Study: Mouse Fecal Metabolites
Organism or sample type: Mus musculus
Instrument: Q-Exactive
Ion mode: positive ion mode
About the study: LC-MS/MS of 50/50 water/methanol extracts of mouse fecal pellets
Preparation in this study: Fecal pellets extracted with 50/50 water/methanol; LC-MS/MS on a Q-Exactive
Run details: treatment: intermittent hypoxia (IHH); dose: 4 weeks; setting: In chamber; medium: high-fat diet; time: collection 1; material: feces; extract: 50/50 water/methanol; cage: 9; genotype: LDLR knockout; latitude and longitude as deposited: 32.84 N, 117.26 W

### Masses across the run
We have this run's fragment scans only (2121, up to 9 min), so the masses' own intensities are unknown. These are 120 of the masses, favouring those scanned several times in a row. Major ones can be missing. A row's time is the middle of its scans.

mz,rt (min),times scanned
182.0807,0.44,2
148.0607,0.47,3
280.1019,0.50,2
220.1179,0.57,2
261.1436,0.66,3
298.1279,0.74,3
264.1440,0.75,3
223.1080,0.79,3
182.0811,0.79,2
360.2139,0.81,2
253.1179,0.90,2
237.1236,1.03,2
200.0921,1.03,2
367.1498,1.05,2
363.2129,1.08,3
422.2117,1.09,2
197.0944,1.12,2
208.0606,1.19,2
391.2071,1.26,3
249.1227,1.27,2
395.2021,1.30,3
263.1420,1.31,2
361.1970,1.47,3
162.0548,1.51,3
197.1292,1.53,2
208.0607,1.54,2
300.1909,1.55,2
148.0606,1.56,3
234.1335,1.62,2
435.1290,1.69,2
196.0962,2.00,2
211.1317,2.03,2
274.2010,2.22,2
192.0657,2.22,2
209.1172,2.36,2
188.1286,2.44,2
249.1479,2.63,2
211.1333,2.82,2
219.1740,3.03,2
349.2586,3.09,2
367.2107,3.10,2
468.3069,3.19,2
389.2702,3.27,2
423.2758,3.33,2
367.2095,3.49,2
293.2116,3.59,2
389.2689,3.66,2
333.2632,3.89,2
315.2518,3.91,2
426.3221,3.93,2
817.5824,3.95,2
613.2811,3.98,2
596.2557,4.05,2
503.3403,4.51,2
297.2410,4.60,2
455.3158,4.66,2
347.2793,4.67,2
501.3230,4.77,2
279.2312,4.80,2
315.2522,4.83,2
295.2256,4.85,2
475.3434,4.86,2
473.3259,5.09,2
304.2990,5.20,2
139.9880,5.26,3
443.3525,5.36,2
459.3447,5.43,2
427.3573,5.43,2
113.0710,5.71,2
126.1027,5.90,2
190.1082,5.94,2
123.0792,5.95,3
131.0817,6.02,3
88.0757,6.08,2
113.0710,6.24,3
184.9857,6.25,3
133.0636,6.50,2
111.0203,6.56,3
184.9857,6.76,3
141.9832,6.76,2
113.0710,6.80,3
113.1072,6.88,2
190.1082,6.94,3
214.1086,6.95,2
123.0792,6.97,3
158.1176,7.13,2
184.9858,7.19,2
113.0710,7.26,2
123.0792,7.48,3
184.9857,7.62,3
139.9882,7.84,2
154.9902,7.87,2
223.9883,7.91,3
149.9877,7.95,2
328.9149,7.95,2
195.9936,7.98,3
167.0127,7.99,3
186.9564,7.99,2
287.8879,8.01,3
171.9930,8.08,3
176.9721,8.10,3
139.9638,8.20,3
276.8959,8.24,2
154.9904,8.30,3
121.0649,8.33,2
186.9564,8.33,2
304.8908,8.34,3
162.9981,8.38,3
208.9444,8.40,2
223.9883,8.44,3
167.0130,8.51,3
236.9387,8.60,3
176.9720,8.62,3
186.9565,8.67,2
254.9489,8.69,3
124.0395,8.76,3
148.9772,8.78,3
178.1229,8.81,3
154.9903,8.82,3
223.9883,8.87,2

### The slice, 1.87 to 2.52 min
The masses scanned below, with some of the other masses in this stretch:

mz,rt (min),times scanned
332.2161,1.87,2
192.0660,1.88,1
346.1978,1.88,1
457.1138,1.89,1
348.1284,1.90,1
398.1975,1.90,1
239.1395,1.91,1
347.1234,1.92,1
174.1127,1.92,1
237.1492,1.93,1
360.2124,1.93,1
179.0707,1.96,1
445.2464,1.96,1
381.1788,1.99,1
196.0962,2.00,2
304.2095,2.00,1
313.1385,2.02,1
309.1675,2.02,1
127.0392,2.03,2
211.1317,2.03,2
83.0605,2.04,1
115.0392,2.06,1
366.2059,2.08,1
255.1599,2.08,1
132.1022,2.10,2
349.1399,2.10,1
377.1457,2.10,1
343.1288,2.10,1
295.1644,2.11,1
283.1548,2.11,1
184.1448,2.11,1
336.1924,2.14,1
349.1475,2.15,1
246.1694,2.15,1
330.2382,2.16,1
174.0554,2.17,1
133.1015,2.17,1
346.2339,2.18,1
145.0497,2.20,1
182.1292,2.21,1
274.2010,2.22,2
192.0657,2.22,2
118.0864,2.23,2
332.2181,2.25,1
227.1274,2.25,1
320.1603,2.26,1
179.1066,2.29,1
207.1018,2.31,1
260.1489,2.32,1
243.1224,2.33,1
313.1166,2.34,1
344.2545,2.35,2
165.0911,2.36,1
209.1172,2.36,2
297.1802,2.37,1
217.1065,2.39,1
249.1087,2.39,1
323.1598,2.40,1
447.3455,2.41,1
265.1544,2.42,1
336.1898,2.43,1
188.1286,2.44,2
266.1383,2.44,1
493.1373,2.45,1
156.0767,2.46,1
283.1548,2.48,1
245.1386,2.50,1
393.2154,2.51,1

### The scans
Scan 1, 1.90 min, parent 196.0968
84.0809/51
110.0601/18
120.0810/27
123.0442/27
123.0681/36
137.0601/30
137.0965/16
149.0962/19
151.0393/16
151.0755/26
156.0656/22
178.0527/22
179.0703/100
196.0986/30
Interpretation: C10H14NO3+; most likely C10H13NO3 as [M+H]+. No structure assigned.
Possible structures for C10H13NO3 [M+H]+ (probability):
  20% Metyrosine, CC(N)(Cc1ccc(O)cc1)C(=O)O
  5% 2-amino-3-(4-methoxyphenyl)propanoic acid, COc1ccc(CC(N)C(=O)O)cc1
  3% 2-(4-methoxyanilino)propanoic acid, COc1ccc(NC(C)C(=O)O)cc1
  3% 3-methyl-tyrosine, Cc1cc(CC(N)C(=O)O)ccc1O
  69% none of these
Peaks:
  84.0809: C5H10N+
  110.0601: C6H8NO+ (C4H6O2 lost)
  120.0810: C8H10N+ (C2H4O3 lost)
  123.0442: C7H7O2+ (C3H7NO lost)
  137.0601: C8H9O2+ (C2H5NO lost)
  137.0965: C9H13O+ (CHNO2 lost)
  151.0393: C8H7O3+ (C2H7N lost)
  151.0755: C9H11O2+ (CH3NO lost)
  156.0656: C7H10NO3+ (C3H4 lost)
  179.0703: C10H11O3+ (NH3 lost)
  196.0986: C10H14NO3+ precursor

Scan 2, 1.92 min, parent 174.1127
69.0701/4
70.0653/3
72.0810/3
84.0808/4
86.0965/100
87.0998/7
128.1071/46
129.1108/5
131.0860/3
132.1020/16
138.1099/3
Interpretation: Neutral formula C8H15NO3 ([M+H]+); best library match N-acetyl-l-leucine, SMILES C(C)(=O)NC(CC(C)C)C(=O)O. The spectrum does not separate it from N-Acetyl-D-allo-isoleucine (CCC(C)C(N=C(C)O)C(=O)O). Compound class: Organic acids and derivatives / Carboxylic acids and derivatives.
Peaks:
  86.0965: C5H12N+ (C3H4O3 lost)
  128.1071: C7H14NO+ (CH2O2 lost)
  132.1020: C6H14NO2+ (C2H2O lost)

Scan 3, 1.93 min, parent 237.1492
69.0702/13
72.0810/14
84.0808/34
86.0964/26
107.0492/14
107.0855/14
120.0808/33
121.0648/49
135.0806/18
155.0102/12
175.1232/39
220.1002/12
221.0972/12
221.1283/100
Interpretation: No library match. No confident formula. Low-mass fragments fit 107.0855 C8H11+, 86.0964 C5H12N+, 84.0808 C5H10N+, 72.0810 C4H10N+, 69.0702 C5H9+.

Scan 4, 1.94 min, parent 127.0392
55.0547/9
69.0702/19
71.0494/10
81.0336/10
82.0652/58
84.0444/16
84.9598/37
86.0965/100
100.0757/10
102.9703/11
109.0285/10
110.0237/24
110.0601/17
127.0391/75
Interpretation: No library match. No confident formula. Losses from the precursor: H2O to 109.0285. Low-mass fragments fit 55.0547 C4H7+.

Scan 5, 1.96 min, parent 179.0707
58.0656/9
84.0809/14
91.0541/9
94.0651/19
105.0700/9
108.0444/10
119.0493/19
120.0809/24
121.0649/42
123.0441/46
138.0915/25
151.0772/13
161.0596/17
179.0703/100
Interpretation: Comes out with scan 1, and together they fit one molecule, C10H13NO3, as [M+H]+ there and [M+H-NH3]+ here. From this scan alone: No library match. No confident formula. Losses from the precursor: H2O to 161.0596, C2H4O2 to 119.0493, C2H2O3 to 105.0700. Low-mass fragments fit 105.0700 C8H9+, 91.0541 C7H7+, 58.0656 C3H8N+.

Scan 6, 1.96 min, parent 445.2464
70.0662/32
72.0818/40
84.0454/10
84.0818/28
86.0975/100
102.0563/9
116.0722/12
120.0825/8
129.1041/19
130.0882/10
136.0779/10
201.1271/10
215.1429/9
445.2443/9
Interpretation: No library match. No confident formula. Low-mass fragments fit 102.0563 C4H8NO2+, 86.0975 C5H12N+, 84.0818 C5H10N+, 84.0454 C4H6NO+, 72.0818 C4H10N+, 70.0662 C4H8N+.

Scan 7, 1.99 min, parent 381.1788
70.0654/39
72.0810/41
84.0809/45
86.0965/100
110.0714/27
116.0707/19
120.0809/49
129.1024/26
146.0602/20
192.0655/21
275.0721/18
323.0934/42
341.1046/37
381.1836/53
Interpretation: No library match. No confident formula. Low-mass fragments fit 120.0809 C8H10N+, 116.0707 C5H10NO2+, 86.0965 C5H12N+, 84.0809 C5H10N+, 72.0810 C4H10N+, 70.0654 C4H8N+.

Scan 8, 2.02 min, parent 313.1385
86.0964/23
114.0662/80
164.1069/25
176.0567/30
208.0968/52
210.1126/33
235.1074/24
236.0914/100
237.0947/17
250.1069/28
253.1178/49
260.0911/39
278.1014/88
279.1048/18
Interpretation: Tentative composition C14H21N2O6+.
Peaks:
  86.0964: C5H12N+
  164.1069: C10H14NO+
  176.0567: C6H10NO5+
  208.0968: C11H14NO3+
  210.1126: C11H16NO3+
  235.1074: C12H15N2O3+ (C2H6O3 lost)
  236.0914: C12H14NO4+ (C2H7NO2 lost)
  250.1069: C13H16NO4+ (CH5NO2 lost)
  253.1178: C12H17N2O4+ (C2H4O2 lost)
  260.0911: C14H14NO4+ (2 H2O + NH3 lost)
  278.1014: C14H16NO5+ (H2O + NH3 lost)

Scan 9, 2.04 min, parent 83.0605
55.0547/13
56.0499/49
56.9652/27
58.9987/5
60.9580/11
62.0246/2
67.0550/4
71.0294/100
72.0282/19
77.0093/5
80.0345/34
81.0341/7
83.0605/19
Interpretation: Ion formula C4H7N2+; adduct and structure open. A better scan would help confirm this. Much of the strong signal is not assigned to this ion.

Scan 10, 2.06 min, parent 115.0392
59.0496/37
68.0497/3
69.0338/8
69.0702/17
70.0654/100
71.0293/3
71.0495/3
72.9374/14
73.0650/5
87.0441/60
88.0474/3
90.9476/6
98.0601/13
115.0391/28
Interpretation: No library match. No confident formula. Losses from the precursor: CO to 87.0441. Low-mass fragments fit 87.0441 C4H7O2+, 59.0496 C3H7O+.

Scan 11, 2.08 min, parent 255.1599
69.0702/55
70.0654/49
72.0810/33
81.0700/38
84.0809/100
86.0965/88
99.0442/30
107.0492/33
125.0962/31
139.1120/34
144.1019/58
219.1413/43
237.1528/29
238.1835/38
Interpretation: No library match. No confident formula. Low-mass fragments fit 86.0965 C5H12N+, 84.0809 C5H10N+, 81.0700 C6H9+, 72.0810 C4H10N+, 70.0654 C4H8N+, 69.0702 C5H9+.

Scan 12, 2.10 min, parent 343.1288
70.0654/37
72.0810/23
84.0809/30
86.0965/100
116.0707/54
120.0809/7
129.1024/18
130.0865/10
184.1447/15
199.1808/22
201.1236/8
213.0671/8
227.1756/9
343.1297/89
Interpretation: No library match. No confident formula. Low-mass fragments fit 120.0809 C8H10N+, 116.0707 C5H10NO2+, 86.0965 C5H12N+, 84.0809 C5H10N+, 72.0810 C4H10N+, 70.0654 C4H8N+.

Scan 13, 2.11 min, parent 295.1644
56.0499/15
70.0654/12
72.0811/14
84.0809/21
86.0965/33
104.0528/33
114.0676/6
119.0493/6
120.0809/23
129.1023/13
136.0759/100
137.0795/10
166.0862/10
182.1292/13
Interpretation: Likely H-Tyr-Leu-OH, CC(C)CC(NC(=O)C(N)Cc1ccc(O)cc1)C(=O)O or a close isomer (C15H22N2O4, [M+H]+).
Peaks:
  56.0499: C3H6N+
  70.0654: C4H8N+
  72.0811: C4H10N+
  84.0809: C5H10N+
  86.0965: C5H12N+
  119.0493: C8H7O+
  120.0809: C8H10N+
  129.1023: C6H13N2O+
  136.0759: C8H10NO+
  166.0862: C9H12NO2+

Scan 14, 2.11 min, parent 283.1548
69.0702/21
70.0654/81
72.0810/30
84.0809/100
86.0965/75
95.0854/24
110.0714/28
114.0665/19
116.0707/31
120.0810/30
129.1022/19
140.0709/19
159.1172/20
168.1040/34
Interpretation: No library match. Tentative formulas, best first: C16H19N4O+ 0.10. Low-mass fragments fit 159.1172 C12H15+, 120.0810 C8H10N+, 116.0707 C5H10NO2+, 95.0854 C7H11+, 86.0965 C5H12N+, 84.0809 C5H10N+, 72.0810 C4H10N+, 70.0654 C4H8N+, 69.0702 C5H9+.

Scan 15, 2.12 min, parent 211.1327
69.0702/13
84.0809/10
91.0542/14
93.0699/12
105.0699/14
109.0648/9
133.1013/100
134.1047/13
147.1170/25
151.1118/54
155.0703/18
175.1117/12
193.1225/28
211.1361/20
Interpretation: Jasmonic acid, C12H18O3, [M+H]+, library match (level 2). SMILES CCC=CCC1C(=O)CCC1CC(=O)O A positional isomer or stereoisomer could give the same spectrum.
Peaks:
  69.0702: C5H9+ (piece *CC=CCC)
  91.0542: C7H7+
  93.0699: C7H9+
  105.0699: C8H9+
  109.0648: C7H9O+
  133.1013: C10H13+ (C2H6O3 lost)
  147.1170: C11H15+ (CH2O2 + H2O lost)
  151.1118: C10H15O+ (piece *C1CCC(=O)C1CC=CCC)
  155.0703: C8H11O3+ (piece *CC1C(=O)CCC1CC(=O)O)
  175.1117: C12H15O+ (2 H2O lost)
  193.1225: C12H17O2+ (H2O lost)

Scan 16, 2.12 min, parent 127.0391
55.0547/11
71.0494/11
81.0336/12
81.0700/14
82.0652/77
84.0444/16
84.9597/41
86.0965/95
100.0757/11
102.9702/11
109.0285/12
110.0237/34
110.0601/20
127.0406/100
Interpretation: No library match. No confident formula. Losses from the precursor: H2O to 109.0285, CH2O2 to 81.0336. Low-mass fragments fit 55.0547 C4H7+.

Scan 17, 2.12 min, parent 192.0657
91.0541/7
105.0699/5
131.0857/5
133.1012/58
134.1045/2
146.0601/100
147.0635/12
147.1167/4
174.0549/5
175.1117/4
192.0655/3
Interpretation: C10H10NO3+; most likely C10H9NO3 as [M+H]+. No structure assigned.
Possible structures for C10H9NO3 [M+H]+ (probability):
  43% 5-hydroxyindole-3-acetic acid, O=C(O)Cc1c[nH]c2ccc(O)cc12
  12% (2-oxo-2,3-dihydro-1H-indol-3-yl)acetic acid, O=C(O)CC1C(O)=Nc2ccccc21
  45% none of these
Peaks:
  91.0541: C7H7+
  105.0699: C8H9+ (C2HNO3 lost)
  146.0601: C9H8NO+ (CH2O2 lost)
  174.0549: C10H8NO2+ (H2O lost)
  192.0655: C10H10NO3+ precursor

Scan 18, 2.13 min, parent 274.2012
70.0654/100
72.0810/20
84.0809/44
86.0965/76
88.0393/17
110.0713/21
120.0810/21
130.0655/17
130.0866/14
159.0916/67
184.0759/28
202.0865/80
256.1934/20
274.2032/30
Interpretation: Tentative composition C14H28NO4+. A better scan would help confirm this.
Peaks:
  70.0654: C4H8N+
  72.0810: C4H10N+
  84.0809: C5H10N+
  86.0965: C5H12N+
  88.0393: C3H6NO2+
  120.0810: C8H10N+
  130.0655: C9H8N+
  130.0866: C6H12NO2+
  274.2032: C14H28NO4+ precursor

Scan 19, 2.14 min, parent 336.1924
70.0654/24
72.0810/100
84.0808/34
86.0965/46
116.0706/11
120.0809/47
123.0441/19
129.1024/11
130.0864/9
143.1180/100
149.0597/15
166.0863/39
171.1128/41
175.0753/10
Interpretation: [M+H]+ of C17H25N3O4; a weak lead is Ala-Val-Phe, CC(N)C(=O)NC(C(=O)NC(Cc1ccccc1)C(=O)O)C(C)C or something close to it. Class: Polypeptides.
Possible structures for C17H25N3O4 [M+H]+ (probability):
  25% Ala-Val-Phe, CC(N)C(=O)NC(C(=O)NC(Cc1ccccc1)C(=O)O)C(C)C
  7% Val-Ala-Phe, CC(NC(=O)C(N)C(C)C)C(=O)NC(Cc1ccccc1)C(=O)O
  68% none of these
Peaks:
  70.0654: C4H8N+
  72.0810: C4H10N+
  84.0808: C5H10N+
  86.0965: C5H12N+
  116.0706: C5H10NO2+
  120.0809: C8H10N+
  123.0441: C7H7O2+
  129.1024: C6H13N2O+
  130.0864: C6H12NO2+
  143.1180: C7H15N2O+
  149.0597: C9H9O2+
  166.0863: C9H12NO2+
  171.1128: C8H15N2O2+
  175.0753: C11H11O2+

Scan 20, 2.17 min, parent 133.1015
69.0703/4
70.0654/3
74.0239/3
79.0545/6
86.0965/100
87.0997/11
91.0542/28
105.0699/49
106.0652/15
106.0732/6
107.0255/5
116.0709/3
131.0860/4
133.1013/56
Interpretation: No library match. No confident formula. Losses from the precursor: C2H4 to 105.0699, C3H6 to 91.0542. Low-mass fragments fit 105.0699 C8H9+, 91.0542 C7H7+, 79.0545 C6H7+.

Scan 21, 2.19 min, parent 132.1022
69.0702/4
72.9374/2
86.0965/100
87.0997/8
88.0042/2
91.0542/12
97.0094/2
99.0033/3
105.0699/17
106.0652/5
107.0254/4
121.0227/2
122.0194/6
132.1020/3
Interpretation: Ion formula C6H14NO2+; adduct and structure open. Class: Carboxylic acids and derivatives. May be an in-source fragment.
Peaks:
  69.0702: C5H9+ (CH5NO2 lost)
  86.0965: C5H12N+ (CH2O2 lost)
  132.1020: C6H14NO2+ precursor

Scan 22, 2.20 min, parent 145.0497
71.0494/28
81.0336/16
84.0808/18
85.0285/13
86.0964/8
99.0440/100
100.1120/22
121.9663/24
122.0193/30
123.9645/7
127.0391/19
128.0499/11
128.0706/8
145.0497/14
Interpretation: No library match. No confident formula. Losses from the precursor: H2O to 127.0391, CH2O2 to 99.0440, CH2O2 + H2O to 81.0336, C2H2O3 to 71.0494. Low-mass fragments fit 85.0285 C4H5O2+.

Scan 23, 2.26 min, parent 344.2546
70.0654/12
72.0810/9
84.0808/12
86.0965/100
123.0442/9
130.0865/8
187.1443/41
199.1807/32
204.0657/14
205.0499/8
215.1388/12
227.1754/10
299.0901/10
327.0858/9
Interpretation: C17H34N3O4+; most likely C17H33N3O4 as [M+H]+. No structure assigned.
Possible structures for C17H33N3O4 [M+H]+ (probability):
  5% Leu-Leu-Val, CC(C)CC(N)C(=O)NC(CC(C)C)C(=O)NC(C(=O)O)C(C)C
  3% Ile-Leu-Val, CCC(C)C(N)C(=O)NC(CC(C)C)C(=O)NC(C(=O)O)C(C)C
  3% Leu-Ile-Val, CCC(C)C(NC(=O)C(N)CC(C)C)C(=O)NC(C(=O)O)C(C)C
  89% none of these
Peaks:
  70.0654: C4H8N+
  72.0810: C4H10N+
  84.0808: C5H10N+
  86.0965: C5H12N+
  123.0442: C7H7O2+
  130.0865: C6H12NO2+
  187.1443: C9H19N2O2+
  199.1807: C11H23N2O+
  215.1388: C10H19N2O3+
  227.1754: C12H23N2O2+

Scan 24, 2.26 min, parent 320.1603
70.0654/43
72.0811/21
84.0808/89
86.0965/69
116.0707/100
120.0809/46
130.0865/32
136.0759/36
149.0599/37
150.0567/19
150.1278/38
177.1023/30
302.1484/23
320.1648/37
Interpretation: [M+H]+ of C16H21N3O4; a weak lead is Gly-Phe-Pro, NCC(=O)NC(Cc1ccccc1)C(=O)N1CCCC1C(=O)O or something close to it. Class: Carboxylic acids and derivatives.
Peaks:
  70.0654: C4H8N+
  72.0811: C4H10N+
  84.0808: C5H10N+
  86.0965: C5H12N+
  116.0707: C5H10NO2+
  120.0809: C8H10N+
  130.0865: C6H12NO2+
  136.0759: C8H10NO+
  149.0599: C9H9O2+
  150.1278: C10H16N+
  177.1023: C10H13N2O+
  302.1484: C16H20N3O3+ (H2O lost)

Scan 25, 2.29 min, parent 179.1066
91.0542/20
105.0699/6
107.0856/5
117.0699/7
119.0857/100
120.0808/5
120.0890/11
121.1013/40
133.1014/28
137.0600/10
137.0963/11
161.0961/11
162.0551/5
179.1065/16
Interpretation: C11H15O2+; most likely C11H14O2 as [M+H]+. No structure assigned.
Peaks:
  91.0542: C7H7+ (C4H8O2 lost)
  105.0699: C8H9+ (C3H6O2 lost)
  107.0856: C8H11+ (C3H4O2 lost)
  117.0699: C9H9+ (C2H6O2 lost)
  119.0857: C9H11+ (C2H4O2 lost)
  133.1014: C10H13+ (CH2O2 lost)
  137.0600: C8H9O2+ (C3H6 lost)
  137.0963: C9H13O+ (C2H2O lost)
  161.0961: C11H13O+ (H2O lost)
  179.1065: C11H15O2+ precursor

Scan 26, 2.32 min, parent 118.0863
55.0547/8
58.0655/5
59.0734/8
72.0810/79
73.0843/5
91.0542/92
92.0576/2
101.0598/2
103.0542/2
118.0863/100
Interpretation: Ion formula C5H12NO2+; adduct and structure open.

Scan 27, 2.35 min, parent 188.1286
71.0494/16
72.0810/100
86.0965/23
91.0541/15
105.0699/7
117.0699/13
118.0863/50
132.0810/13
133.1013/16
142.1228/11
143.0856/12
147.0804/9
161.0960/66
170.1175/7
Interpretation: C9H18NO3+; most likely C9H17NO3 as [M+H]+. No structure assigned.
Possible structures for C9H17NO3 [M+H]+ (probability):
  21% 2-(butanoylamino)pentanoic acid, CCCC(=O)NC(CCC)C(=O)O
  4% 3-methyl-2-(2-methylpropanoylamino)butanoic acid, CC(C)C(=O)NC(C(=O)O)C(C)C
  4% 2-(2-methylpropanoylamino)pentanoic acid, CCCC(NC(=O)C(C)C)C(=O)O
  71% none of these
Peaks:
  71.0494: C4H7O+
  72.0810: C4H10N+
  86.0965: C5H12N+
  91.0541: C7H7+
  105.0699: C8H9+
  117.0699: C9H9+
  118.0863: C5H12NO2+ (C4H6O lost)
  142.1228: C8H16NO+ (CH2O2 lost)
  170.1175: C9H16NO2+ (H2O lost)

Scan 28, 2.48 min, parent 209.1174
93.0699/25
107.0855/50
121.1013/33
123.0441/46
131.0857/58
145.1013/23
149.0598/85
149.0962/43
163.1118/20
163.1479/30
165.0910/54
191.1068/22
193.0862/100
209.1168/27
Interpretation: Ion formula C12H17O3+; adduct and structure open.
Peaks:
  93.0699: C7H9+
  107.0855: C8H11+
  123.0441: C7H7O2+ (C5H10O lost)
  131.0857: C10H11+ (C2H6O3 lost)
  145.1013: C11H13+ (CH2O2 + H2O lost)
  149.0598: C9H9O2+ (C3H8O lost)
  149.0962: C10H13O+ (C2H4O2 lost)
  163.1118: C11H15O+ (CH2O2 lost)
  165.0910: C10H13O2+ (C2H4O lost)
  191.1068: C12H15O2+ (H2O lost)
  193.0862: C11H13O3+ (CH4 lost)
  209.1168: C12H17O3+ precursor

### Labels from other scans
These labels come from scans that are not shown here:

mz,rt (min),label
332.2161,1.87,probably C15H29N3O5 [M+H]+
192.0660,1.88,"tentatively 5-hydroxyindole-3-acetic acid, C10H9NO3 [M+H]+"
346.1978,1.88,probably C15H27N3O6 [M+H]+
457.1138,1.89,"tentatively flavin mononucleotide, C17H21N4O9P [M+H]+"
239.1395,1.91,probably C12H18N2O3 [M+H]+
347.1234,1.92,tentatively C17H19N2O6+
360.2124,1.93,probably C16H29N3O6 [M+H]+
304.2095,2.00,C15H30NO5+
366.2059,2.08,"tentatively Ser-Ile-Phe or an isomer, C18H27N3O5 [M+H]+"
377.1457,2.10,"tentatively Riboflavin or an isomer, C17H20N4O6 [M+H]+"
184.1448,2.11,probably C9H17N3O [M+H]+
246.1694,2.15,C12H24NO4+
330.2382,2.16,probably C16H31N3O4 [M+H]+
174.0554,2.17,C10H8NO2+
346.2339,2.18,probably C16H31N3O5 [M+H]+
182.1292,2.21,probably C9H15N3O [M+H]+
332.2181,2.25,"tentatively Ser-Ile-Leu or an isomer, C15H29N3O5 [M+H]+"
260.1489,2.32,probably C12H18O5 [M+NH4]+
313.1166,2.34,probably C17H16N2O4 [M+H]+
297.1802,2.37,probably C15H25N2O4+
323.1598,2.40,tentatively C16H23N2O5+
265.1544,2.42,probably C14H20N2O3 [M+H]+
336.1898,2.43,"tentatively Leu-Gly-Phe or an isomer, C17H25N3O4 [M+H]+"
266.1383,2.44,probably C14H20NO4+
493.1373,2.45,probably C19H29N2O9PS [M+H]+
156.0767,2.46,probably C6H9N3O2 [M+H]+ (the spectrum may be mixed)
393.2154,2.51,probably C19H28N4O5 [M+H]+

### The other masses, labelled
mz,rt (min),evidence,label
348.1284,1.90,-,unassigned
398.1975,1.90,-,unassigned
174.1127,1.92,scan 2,"putatively N-acetyl-l-leucine or an isomer, C8H15NO3 [M+H]+"
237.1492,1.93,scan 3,unassigned
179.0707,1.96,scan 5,unassigned
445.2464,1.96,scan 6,unassigned
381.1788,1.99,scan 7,unassigned
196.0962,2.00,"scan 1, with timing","probably C10H13NO3 [M+H]+, though it may just be [M+Na]+ of the molecule that gives 174.1127 (putatively N-acetyl-l-leucine or an isomer)"
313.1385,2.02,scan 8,tentatively C14H21N2O6+
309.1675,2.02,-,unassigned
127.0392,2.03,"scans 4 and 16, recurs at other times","unassigned (perhaps background, or a peak's tail)"
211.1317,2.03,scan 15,"putatively Jasmonic acid, C12H18O3 [M+H]+"
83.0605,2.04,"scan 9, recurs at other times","probably C4H7N2+ (the spectrum may be mixed) (perhaps background, or a peak's tail)"
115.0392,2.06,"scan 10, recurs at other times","unassigned (perhaps background, or a peak's tail)"
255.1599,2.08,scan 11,unassigned
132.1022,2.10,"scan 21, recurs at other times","C6H14NO2+ (perhaps background, or a peak's tail)"
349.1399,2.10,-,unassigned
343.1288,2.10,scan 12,unassigned
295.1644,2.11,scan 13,"likely H-Tyr-Leu-OH or an isomer, C15H22N2O4 [M+H]+"
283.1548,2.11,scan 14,unassigned
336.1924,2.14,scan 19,"tentatively Ala-Val-Phe or an isomer, C17H25N3O4 [M+H]+"
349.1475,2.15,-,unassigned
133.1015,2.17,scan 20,unassigned
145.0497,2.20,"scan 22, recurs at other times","unassigned (perhaps background, or a peak's tail)"
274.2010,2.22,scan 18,tentatively C14H28NO4+
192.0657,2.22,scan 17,probably C10H9NO3 [M+H]+
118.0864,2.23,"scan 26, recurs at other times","probably C5H12NO2+ (perhaps background, or a peak's tail)"
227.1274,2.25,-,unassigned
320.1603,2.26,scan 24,"tentatively Gly-Phe-Pro or an isomer, C16H21N3O4 [M+H]+"
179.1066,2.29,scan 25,probably C11H14O2 [M+H]+
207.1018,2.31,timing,probably [M+H-2H2O]+ of the molecule that gives 260.1489 (C12H18O5)
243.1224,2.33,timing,probably [M+H]+ of the molecule that gives 260.1489 (C12H18O5)
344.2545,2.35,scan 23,probably C17H33N3O4 [M+H]+
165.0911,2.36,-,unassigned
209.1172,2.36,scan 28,C12H17O3+
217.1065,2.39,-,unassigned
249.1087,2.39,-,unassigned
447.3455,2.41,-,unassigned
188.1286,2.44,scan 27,probably C9H17NO3 [M+H]+
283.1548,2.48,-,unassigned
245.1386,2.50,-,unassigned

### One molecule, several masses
- At 2.32 min, 3 masses probably come from one molecule, C12H18O5: 260.1489 [M+NH4]+, 243.1224 [M+H]+ and 207.1018 [M+H-2H2O]+.